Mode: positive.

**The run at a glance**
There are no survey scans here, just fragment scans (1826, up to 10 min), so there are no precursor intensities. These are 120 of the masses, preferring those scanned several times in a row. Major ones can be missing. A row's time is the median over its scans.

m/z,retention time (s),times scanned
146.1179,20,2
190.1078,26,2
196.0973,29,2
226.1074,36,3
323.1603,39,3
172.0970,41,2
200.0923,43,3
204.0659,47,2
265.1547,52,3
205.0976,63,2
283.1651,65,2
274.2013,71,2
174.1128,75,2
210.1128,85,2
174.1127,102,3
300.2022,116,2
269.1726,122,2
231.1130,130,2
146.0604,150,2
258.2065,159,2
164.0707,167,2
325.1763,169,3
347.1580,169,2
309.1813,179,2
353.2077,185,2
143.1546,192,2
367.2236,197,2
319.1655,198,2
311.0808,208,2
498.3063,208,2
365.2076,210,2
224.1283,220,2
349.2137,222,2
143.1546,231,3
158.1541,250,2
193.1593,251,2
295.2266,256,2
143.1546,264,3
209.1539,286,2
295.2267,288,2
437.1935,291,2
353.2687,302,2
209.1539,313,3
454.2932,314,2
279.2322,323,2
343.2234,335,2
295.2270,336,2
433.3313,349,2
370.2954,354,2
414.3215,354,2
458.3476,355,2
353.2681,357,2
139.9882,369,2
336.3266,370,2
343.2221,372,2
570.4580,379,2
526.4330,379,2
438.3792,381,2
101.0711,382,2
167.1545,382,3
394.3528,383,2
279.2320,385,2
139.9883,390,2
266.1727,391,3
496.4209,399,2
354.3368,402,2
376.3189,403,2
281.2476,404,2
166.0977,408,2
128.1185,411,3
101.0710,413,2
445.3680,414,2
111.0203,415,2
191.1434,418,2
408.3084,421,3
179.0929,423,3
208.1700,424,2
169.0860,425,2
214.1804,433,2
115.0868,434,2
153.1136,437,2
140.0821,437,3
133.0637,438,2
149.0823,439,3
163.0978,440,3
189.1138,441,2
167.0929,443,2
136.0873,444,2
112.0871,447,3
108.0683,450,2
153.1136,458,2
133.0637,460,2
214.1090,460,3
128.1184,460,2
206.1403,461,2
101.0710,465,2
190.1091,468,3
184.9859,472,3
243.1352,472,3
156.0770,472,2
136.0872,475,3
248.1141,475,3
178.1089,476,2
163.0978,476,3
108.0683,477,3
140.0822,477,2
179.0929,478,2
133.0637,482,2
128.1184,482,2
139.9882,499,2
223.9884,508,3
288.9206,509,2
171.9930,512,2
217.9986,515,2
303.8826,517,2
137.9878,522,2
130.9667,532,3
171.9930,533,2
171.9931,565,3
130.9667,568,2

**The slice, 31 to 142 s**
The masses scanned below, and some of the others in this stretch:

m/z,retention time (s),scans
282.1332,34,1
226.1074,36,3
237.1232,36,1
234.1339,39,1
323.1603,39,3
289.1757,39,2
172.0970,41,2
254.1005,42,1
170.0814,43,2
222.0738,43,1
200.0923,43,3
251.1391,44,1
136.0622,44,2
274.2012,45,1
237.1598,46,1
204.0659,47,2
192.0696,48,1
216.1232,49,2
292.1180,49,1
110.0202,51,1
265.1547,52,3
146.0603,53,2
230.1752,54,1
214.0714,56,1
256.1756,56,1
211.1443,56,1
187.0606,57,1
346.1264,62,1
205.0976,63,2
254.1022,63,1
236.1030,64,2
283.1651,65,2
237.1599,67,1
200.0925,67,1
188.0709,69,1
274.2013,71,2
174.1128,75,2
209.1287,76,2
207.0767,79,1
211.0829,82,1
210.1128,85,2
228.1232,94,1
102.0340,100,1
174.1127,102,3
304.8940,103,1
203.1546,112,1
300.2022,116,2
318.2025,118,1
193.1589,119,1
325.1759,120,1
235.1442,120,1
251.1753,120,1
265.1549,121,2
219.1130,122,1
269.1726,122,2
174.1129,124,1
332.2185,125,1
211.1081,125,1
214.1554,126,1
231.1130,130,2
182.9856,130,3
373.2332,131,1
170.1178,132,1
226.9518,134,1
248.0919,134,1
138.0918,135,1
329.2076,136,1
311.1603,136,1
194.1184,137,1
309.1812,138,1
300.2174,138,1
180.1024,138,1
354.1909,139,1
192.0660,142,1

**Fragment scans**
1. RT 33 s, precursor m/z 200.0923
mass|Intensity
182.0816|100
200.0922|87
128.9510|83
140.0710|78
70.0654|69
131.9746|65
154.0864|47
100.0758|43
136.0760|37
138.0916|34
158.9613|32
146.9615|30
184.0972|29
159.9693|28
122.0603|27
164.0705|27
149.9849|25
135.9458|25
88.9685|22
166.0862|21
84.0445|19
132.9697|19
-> Likely formula C9H13NO4 ([M+H]+, ion C9H14NO4+). A better scan would help confirm this. Confidence 0.80.
Peak assignments: m/z 70.0654 C4H8N+ | m/z 84.0445 C4H6NO+ | m/z 100.0758 C5H10NO+ | m/z 122.0603 C7H8NO+ | m/z 136.0760 C8H10NO+ | m/z 138.0916 C8H12NO+ | m/z 140.0710 C7H10NO2+ | m/z 154.0864 C8H12NO2+ | m/z 164.0705 C9H10NO2+ | m/z 182.0816 C9H12NO3+ | m/z 200.0922 precursor

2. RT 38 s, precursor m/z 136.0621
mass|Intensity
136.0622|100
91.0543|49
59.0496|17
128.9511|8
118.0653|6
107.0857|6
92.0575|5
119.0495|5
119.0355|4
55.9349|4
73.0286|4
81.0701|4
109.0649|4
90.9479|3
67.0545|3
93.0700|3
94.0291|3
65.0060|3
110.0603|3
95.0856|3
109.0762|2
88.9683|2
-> Best ion formula, uncertain: C5H6N5+.

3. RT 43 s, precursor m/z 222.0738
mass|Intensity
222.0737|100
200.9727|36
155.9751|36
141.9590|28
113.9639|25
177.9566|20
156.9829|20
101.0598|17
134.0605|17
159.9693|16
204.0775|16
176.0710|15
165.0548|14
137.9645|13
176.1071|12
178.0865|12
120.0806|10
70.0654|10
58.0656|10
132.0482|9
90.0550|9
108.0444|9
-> Elutes with scan 1, and together they fit one molecule, C9H13NO4, as [M+H]+ there and [M+Na]+ here. That would make the ion C9H13NNaO4+.

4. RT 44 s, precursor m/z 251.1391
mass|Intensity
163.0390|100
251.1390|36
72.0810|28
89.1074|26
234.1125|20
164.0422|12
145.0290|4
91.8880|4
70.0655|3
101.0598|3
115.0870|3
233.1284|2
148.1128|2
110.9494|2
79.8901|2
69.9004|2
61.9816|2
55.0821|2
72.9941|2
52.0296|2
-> Tentative: Caffeoyl putrescin (C13H18N2O3, [M+H]+), NCCCCNC(=O)C=Cc1ccc(O)c(O)c1, or a close isomer.
Peak assignments: m/z 70.0655 C4H8N+ | m/z 72.0810 C4H10N+ | m/z 89.1074 C4H13N2+ | m/z 115.0870 C5H11N2O+ | m/z 163.0390 C9H7O3+ | m/z 234.1125 C13H16NO3+ | m/z 251.1390 precursor

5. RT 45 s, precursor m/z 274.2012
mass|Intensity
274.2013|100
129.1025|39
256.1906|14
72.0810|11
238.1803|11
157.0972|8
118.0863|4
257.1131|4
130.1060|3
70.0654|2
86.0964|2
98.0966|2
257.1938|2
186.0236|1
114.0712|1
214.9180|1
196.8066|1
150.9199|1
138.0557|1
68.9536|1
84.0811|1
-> Best ion formula, uncertain: C14H28NO4+.

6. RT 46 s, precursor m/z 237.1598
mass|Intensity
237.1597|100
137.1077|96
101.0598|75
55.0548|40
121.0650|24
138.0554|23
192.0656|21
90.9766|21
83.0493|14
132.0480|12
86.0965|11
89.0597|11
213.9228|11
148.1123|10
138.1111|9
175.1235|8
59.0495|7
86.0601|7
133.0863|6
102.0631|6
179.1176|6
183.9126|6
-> Composition C13H21N2O2+; not identified further. Confidence 0.99.
Peak assignments: m/z 55.0548 C4H7+ | m/z 59.0495 C3H7O+ | m/z 83.0493 C5H7O+ | m/z 86.0601 C4H8NO+ | m/z 86.0965 C5H12N+ | m/z 101.0598 C5H9O2+ | m/z 121.0650 C8H9O+ | m/z 137.1077 C8H13N2+ | m/z 138.0554 C7H8NO2+ | m/z 148.1123 C10H14N+ | m/z 175.1235 C11H15N2+ | m/z 179.1176 C10H15N2O+ | m/z 237.1597 precursor

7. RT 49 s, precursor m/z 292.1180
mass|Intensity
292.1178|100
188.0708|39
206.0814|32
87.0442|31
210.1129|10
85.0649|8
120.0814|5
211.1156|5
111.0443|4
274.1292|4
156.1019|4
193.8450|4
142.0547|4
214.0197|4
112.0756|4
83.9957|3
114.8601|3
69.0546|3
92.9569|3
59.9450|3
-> Best ion formula, uncertain: C15H18NO5+. Confidence 0.74.
Peak assignments: m/z 85.0649 C5H9O+ | m/z 87.0442 C4H7O2+ | m/z 111.0443 C6H7O2+ | m/z 112.0756 C6H10NO+ | m/z 120.0814 C8H10N+ | m/z 156.1019 C8H14NO2+ | m/z 188.0708 C11H10NO2+ | m/z 206.0814 C11H12NO3+ | m/z 210.1129 C11H16NO3+ | m/z 292.1178 precursor

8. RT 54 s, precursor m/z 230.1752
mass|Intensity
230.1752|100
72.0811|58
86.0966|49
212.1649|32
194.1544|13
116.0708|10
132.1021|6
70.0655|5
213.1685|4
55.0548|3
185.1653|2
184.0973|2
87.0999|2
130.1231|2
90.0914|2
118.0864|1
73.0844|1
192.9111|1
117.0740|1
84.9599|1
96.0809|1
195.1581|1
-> Likely formula C12H23NO3 ([M+H]+, ion C12H24NO3+). Confidence 0.83. Class: Carboxylic acids and derivatives.
Peak assignments: m/z 55.0548 C4H7+ | m/z 70.0655 C4H8N+ | m/z 72.0811 C4H10N+ | m/z 86.0966 C5H12N+ | m/z 116.0708 C5H10NO2+ | m/z 132.1021 C6H14NO2+ | m/z 194.1544 C12H20NO+ | m/z 212.1649 C12H22NO2+ | m/z 230.1752 precursor

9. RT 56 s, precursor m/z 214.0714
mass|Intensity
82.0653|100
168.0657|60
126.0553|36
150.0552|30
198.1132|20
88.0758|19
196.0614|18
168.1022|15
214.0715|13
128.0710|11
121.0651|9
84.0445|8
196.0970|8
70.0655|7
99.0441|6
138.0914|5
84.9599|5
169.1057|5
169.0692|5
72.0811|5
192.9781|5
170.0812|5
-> Likely formula C9H11NO5 ([M+H]+, ion C9H12NO5+). Confidence 0.92.
Peak assignments: m/z 70.0655 C4H8N+ | m/z 82.0653 C5H8N+ | m/z 84.0445 C4H6NO+ | m/z 99.0441 C5H7O2+ | m/z 121.0651 C8H9O+ | m/z 126.0553 C6H8NO2+ | m/z 128.0710 C6H10NO2+ | m/z 150.0552 C8H8NO2+ | m/z 168.0657 C8H10NO3+ | m/z 170.0812 C8H12NO3+ | m/z 196.0614 C9H10NO4+ | m/z 214.0715 precursor

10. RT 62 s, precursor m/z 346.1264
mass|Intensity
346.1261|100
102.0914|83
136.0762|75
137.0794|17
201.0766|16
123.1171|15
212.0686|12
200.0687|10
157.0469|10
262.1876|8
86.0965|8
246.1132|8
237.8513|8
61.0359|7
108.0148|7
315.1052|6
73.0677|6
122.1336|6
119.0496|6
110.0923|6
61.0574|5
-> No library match. Ranked ion formulas (unconfirmed): C11H25NO9P+, score 0.34; C16H21NNaO6+, score 0.11. Neutral losses: C6H10O4 to 200.0687. By mass alone: 136.0762 C8H10NO+, 123.1171 C9H15+, 102.0914 C5H12NO+, 86.0965 C5H12N+. Often a marker: 136.0762 (tyrosine immonium); isomers are possible.

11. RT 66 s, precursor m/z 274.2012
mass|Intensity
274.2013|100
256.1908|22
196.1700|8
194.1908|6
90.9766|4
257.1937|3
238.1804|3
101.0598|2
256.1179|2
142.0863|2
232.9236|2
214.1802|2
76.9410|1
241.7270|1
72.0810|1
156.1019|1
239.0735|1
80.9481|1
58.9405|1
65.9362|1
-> Likely formula C14H27NO4 ([M+H]+, ion C14H28NO4+). Confidence 0.88.
Peak assignments: m/z 72.0810 C4H10N+ | m/z 101.0598 C5H9O2+ | m/z 142.0863 C7H12NO2+ | m/z 156.1019 C8H14NO2+ | m/z 194.1908 C13H24N+ | m/z 196.1700 C12H22NO+ | m/z 214.1802 C12H24NO2+ | m/z 238.1804 C14H24NO2+ | m/z 256.1908 C14H26NO3+ | m/z 274.2013 precursor

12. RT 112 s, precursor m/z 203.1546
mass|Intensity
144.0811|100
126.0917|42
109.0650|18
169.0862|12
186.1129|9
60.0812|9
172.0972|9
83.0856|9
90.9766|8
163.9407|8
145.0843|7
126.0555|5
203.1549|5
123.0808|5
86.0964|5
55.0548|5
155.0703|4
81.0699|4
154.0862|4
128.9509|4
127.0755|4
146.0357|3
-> Best ion formula, uncertain: C13H19N2+. Confidence 0.53.
Peak assignments: m/z 55.0548 C4H7+ | m/z 60.0812 C3H10N+ | m/z 81.0699 C6H9+ | m/z 83.0856 C6H11+ | m/z 86.0964 C5H12N+ | m/z 144.0811 C10H10N+ | m/z 203.1549 precursor

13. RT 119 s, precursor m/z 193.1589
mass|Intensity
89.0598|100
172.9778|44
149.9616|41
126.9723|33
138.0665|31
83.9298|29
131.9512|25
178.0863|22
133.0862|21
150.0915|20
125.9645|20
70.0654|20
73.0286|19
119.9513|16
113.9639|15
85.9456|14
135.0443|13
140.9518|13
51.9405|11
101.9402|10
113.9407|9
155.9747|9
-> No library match. Formula: undetermined.

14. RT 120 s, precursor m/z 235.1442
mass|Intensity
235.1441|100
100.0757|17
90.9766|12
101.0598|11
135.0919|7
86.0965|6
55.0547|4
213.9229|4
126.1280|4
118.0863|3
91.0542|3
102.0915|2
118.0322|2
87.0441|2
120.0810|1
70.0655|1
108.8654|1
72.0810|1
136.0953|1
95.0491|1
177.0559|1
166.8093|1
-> Likely formula C13H18N2O2 ([M+H]+, ion C13H19N2O2+). Confidence 0.76.
Peak assignments: m/z 55.0547 C4H7+ | m/z 70.0655 C4H8N+ | m/z 72.0810 C4H10N+ | m/z 86.0965 C5H12N+ | m/z 87.0441 C4H7O2+ | m/z 91.0542 C7H7+ | m/z 95.0491 C6H7O+ | m/z 100.0757 C5H10NO+ | m/z 101.0598 C5H9O2+ | m/z 102.0915 C5H12NO+ | m/z 118.0863 C5H12NO2+ | m/z 120.0810 C8H10N+ | m/z 126.1280 C8H16N+ | m/z 135.0919 C8H11N2+ | m/z 235.1441 precursor

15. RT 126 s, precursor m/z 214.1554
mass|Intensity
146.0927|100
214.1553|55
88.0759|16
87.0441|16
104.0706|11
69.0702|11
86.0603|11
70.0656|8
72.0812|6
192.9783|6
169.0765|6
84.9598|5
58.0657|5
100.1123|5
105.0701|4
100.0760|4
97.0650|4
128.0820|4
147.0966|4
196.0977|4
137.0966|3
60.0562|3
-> Likely formula C10H19N3O2 ([M+H]+, ion C10H20N3O2+). Confidence 0.93.
Peak assignments: m/z 58.0657 C3H8N+ | m/z 69.0702 C5H9+ | m/z 70.0656 C4H8N+ | m/z 72.0812 C4H10N+ | m/z 86.0603 C4H8NO+ | m/z 87.0441 C4H7O2+ | m/z 88.0759 C4H10NO+ | m/z 97.0650 C6H9O+ | m/z 100.0760 C5H10NO+ | m/z 100.1123 C6H14N+ | m/z 104.0706 C4H10NO2+ | m/z 105.0701 C8H9+ | m/z 128.0820 C5H10N3O+ | m/z 146.0927 C5H12N3O2+ | m/z 214.1553 precursor
Candidates for C10H19N3O2 [M+H]+, with the chance of each: N-(3-carboxypropyl)-N-(3-methyl-2-butenyl) guanidine, CC(C)=CCN(CCCC(=O)O)C(=N)N 0.19 | CC(C)=CCNC(N)=NCCCC(=O)O 0.09 | CC(C)=CCOC(=O)CCCN=C(N)N (in silico) 0.08 | not listed 0.64

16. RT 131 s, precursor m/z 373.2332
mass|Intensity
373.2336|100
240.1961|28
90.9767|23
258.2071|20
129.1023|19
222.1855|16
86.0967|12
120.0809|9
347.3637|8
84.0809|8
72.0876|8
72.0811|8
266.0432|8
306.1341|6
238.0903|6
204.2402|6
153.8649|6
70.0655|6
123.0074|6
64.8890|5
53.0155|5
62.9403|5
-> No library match. Formula: undetermined. By mass alone: 129.1023 C6H13N2O+, 120.0809 C8H10N+, 86.0967 C5H12N+, 84.0809 C5H10N+, 72.0811 C4H10N+, 70.0655 C4H8N+. Often a marker: 120.0809 (phenylalanine immonium), 86.0967 (leucine or isoleucine immonium), 84.0809 (lysine or pipecolate immonium); isomers are possible.

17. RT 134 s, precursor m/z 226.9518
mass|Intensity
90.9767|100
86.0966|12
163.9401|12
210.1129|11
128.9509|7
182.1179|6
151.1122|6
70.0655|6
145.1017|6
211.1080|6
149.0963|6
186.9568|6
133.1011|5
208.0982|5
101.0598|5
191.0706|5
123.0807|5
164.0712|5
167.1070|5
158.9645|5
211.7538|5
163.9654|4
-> Likely salt cluster ion. A better scan would help confirm this. Confidence 0.95.

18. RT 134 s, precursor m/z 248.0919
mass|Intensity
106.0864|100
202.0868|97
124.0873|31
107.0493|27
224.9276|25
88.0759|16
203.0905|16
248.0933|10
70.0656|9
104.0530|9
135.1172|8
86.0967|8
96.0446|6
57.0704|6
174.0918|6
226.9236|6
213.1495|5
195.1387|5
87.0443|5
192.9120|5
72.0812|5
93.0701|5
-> Best ion formula, uncertain: C13H14NO4+.

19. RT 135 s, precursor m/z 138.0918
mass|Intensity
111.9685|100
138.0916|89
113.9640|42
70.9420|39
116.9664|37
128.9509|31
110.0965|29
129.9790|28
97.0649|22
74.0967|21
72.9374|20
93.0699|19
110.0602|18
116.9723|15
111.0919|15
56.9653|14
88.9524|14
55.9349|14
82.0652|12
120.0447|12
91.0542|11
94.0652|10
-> Best ion formula, uncertain: C8H12NO+. A better scan would help confirm this. Some main peaks are unassigned, so the spectrum may be mixed.

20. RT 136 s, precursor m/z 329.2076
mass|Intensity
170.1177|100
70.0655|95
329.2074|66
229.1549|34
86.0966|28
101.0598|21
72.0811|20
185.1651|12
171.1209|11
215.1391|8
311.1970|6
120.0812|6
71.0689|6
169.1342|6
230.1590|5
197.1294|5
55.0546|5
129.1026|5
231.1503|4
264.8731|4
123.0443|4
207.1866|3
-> Likely formula C16H28N2O5 ([M+H]+, ion C16H29N2O5+). Confidence 0.88.
Peak assignments: m/z 55.0546 C4H7+ | m/z 70.0655 C4H8N+ | m/z 72.0811 C4H10N+ | m/z 86.0966 C5H12N+ | m/z 101.0598 C5H9O2+ | m/z 120.0812 C8H10N+ | m/z 129.1026 C6H13N2O+ | m/z 169.1342 C9H17N2O+ | m/z 170.1177 C9H16NO2+ | m/z 185.1651 C10H21N2O+ | m/z 197.1294 C10H17N2O2+ | m/z 215.1391 C10H19N2O3+ | m/z 229.1549 C11H21N2O3+ | m/z 231.1503 C14H19N2O+ | m/z 311.1970 C16H27N2O4+ | m/z 329.2074 precursor

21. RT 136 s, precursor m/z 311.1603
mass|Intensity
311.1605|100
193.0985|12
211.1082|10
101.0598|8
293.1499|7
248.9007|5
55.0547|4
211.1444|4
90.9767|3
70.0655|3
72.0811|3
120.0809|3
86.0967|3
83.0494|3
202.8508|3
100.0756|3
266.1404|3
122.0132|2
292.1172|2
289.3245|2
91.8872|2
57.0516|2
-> Best ion formula, uncertain: C15H23N2O5+. Confidence 0.68.
Peak assignments: m/z 55.0547 C4H7+ | m/z 70.0655 C4H8N+ | m/z 72.0811 C4H10N+ | m/z 83.0494 C5H7O+ | m/z 86.0967 C5H12N+ | m/z 100.0756 C5H10NO+ | m/z 101.0598 C5H9O2+ | m/z 120.0809 C8H10N+ | m/z 211.1082 C10H15N2O3+ | m/z 211.1444 C11H19N2O2+ | m/z 293.1499 C15H21N2O4+ | m/z 311.1605 precursor

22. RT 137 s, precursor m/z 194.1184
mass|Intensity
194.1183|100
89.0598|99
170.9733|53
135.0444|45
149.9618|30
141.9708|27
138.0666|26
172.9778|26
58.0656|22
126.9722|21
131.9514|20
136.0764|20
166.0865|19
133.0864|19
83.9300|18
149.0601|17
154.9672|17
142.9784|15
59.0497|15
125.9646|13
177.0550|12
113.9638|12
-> Best ion formula, uncertain: C11H16NO2+. The call may need more than this one scan.

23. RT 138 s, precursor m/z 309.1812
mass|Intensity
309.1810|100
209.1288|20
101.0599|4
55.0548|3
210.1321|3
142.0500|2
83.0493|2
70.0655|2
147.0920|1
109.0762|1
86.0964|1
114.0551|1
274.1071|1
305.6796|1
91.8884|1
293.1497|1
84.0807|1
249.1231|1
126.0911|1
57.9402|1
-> Likely formula C16H24N2O4 ([M+H]+, ion C16H25N2O4+). A better scan would help confirm this. Confidence 0.82.
Peak assignments: m/z 55.0548 C4H7+ | m/z 70.0655 C4H8N+ | m/z 83.0493 C5H7O+ | m/z 86.0964 C5H12N+ | m/z 101.0599 C5H9O2+ | m/z 109.0762 C6H9N2+ | m/z 114.0551 C5H8NO2+ | m/z 142.0500 C6H8NO3+ | m/z 147.0920 C9H11N2+ | m/z 209.1288 C11H17N2O2+ | m/z 309.1810 precursor
Candidates for C16H24N2O4 [M+H]+, with the chance of each: CC(=O)NC(C(=O)NC(CO)Cc1ccc(O)cc1)C(C)C (in silico) 0.15 | not listed 0.85

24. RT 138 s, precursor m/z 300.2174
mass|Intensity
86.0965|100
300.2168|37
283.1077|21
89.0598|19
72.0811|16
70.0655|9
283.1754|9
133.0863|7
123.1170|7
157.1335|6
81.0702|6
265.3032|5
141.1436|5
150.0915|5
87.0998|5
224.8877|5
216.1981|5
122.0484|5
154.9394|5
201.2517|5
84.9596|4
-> Likely formula C16H29NO4 ([M+H]+, ion C16H30NO4+). Confidence 0.70.
Peak assignments: m/z 70.0655 C4H8N+ | m/z 72.0811 C4H10N+ | m/z 81.0702 C6H9+ | m/z 86.0965 C5H12N+ | m/z 123.1170 C9H15+ | m/z 150.0915 C9H12NO+ | m/z 300.2168 precursor
Candidates for C16H29NO4 [M+H]+, with the chance of each: CCN1C(C)(C)CC(OC(=O)CCCC(=O)O)CC1(C)C (in silico) 0.11 | CCN1C(C)(C)CC(OC(=O)CCC(=O)OC)CC1(C)C 0.04 | CN1C(C)(C)CC(OC(=O)CCCCC(=O)O)CC1(C)C 0.04 | not listed 0.81

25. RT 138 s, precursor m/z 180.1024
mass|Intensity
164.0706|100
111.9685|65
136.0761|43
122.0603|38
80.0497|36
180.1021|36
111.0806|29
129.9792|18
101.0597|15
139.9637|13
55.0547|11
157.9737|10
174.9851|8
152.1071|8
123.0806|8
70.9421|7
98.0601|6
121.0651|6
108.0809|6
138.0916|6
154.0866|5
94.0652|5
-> Likely formula C10H14NO2 ([M]+, ion C10H14NO2+). Confidence 0.72.
Peak assignments: m/z 55.0547 C4H7+ | m/z 80.0497 C5H6N+ | m/z 94.0652 C6H8N+ | m/z 98.0601 C5H8NO+ | m/z 101.0597 C5H9O2+ | m/z 108.0809 C7H10N+ | m/z 111.0806 C7H11O+ | m/z 121.0651 C8H9O+ | m/z 122.0603 C7H8NO+ | m/z 123.0806 C8H11O+ | m/z 136.0761 C8H10NO+ | m/z 138.0916 C8H12NO+ | m/z 152.1071 C9H14NO+ | m/z 154.0866 C8H12NO2+ | m/z 164.0706 C9H10NO2+ | m/z 180.1021 precursor
Candidates for C10H14NO2 [M]+, with the chance of each: carboxybutylpyridinium, O=C(O)CCCC[n+]1ccccc1 0.43 | not listed 0.57

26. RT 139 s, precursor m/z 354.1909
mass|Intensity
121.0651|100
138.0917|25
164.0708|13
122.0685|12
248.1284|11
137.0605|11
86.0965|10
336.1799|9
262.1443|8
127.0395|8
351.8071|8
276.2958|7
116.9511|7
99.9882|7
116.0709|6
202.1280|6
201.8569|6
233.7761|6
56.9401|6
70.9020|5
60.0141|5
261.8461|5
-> Likely formula C18H27NO6 ([M+H]+, ion C18H28NO6+). Confidence 0.87.
Peak assignments: m/z 86.0965 C5H12N+ | m/z 116.0709 C5H10NO2+ | m/z 121.0651 C8H9O+ | m/z 127.0395 C6H7O3+ | m/z 137.0605 C8H9O2+ | m/z 138.0917 C8H12NO+ | m/z 164.0708 C9H10NO2+ | m/z 248.1284 C14H18NO3+ | m/z 262.1443 C15H20NO3+

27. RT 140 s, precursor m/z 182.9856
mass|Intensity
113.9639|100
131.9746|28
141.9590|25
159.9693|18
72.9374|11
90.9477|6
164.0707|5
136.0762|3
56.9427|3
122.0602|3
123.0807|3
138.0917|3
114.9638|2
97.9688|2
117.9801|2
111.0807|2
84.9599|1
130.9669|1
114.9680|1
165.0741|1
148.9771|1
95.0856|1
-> Likely inorganic or metal-containing ion. Confidence 0.80.

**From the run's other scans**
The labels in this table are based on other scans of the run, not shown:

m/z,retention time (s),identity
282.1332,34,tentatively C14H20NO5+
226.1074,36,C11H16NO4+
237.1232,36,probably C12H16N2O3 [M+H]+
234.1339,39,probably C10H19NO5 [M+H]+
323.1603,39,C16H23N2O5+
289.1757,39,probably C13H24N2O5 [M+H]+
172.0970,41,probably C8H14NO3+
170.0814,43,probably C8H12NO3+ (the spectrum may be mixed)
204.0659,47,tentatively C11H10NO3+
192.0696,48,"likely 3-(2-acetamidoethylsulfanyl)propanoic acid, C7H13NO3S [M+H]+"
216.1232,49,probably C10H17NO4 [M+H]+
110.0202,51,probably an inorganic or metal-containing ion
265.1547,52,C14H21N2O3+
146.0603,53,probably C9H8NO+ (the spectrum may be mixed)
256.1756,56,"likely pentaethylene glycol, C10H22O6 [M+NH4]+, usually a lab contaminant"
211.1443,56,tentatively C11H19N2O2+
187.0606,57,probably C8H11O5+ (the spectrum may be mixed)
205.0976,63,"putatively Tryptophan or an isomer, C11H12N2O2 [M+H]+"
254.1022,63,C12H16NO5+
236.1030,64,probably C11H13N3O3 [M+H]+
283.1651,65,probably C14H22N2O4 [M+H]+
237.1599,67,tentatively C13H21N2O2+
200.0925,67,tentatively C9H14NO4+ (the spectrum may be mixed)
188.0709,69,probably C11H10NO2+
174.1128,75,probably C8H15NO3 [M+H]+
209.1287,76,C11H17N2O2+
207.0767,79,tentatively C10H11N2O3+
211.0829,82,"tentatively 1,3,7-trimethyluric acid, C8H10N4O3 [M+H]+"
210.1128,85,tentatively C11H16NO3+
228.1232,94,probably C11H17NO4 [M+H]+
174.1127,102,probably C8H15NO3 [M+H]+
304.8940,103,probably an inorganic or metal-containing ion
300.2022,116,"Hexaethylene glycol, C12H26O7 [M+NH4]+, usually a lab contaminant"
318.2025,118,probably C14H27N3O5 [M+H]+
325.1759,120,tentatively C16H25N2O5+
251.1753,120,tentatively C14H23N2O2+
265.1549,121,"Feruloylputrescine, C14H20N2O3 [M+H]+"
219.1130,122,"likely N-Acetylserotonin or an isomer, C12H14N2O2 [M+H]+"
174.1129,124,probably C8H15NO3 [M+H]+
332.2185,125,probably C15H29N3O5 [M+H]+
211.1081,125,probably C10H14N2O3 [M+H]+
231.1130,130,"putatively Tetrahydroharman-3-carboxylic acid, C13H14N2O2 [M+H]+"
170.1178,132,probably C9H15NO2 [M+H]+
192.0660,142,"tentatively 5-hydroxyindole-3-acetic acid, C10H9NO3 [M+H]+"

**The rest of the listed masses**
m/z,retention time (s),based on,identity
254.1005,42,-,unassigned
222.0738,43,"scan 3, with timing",probably [M+Na]+ of the molecule that gives 200.0923 (C9H13NO4)
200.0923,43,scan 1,probably C9H13NO4 [M+H]+
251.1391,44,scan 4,"tentatively Caffeoyl putrescin or an isomer, C13H18N2O3 [M+H]+"
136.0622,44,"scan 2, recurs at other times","tentatively C5H6N5+ (perhaps background, or a peak's tail)"
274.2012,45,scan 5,tentatively C14H28NO4+
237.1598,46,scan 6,C13H21N2O2+
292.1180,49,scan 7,tentatively C15H18NO5+
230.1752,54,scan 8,probably C12H23NO3 [M+H]+
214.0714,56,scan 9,probably C9H11NO5 [M+H]+
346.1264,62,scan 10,unassigned
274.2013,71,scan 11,probably C14H27NO4 [M+H]+
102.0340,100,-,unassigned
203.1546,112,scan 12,tentatively C13H19N2+
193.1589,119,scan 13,unassigned
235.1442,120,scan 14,probably C13H18N2O2 [M+H]+
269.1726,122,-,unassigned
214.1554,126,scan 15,probably C10H19N3O2 [M+H]+
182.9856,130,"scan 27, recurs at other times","probably an inorganic or metal-containing ion (perhaps background, or a peak's tail)"
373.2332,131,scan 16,unassigned
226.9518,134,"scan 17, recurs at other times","probably a salt cluster ion (perhaps background, or a peak's tail)"
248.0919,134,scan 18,tentatively C13H14NO4+
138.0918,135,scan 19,tentatively C8H12NO+ (the spectrum may be mixed)
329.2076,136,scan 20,probably C16H28N2O5 [M+H]+
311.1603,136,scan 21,tentatively C15H23N2O5+
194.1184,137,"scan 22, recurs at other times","tentatively C11H16NO2+ (perhaps background, or a peak's tail)"
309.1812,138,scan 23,probably C16H24N2O4 [M+H]+
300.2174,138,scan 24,probably C16H29NO4 [M+H]+
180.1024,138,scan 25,probably C10H14NO2 [M]+
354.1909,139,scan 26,probably C18H27NO6 [M+H]+

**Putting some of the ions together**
- At 43 s, 2 masses probably come from one molecule, C9H13NO4: 200.0923 [M+H]+ and 222.0738 [M+Na]+.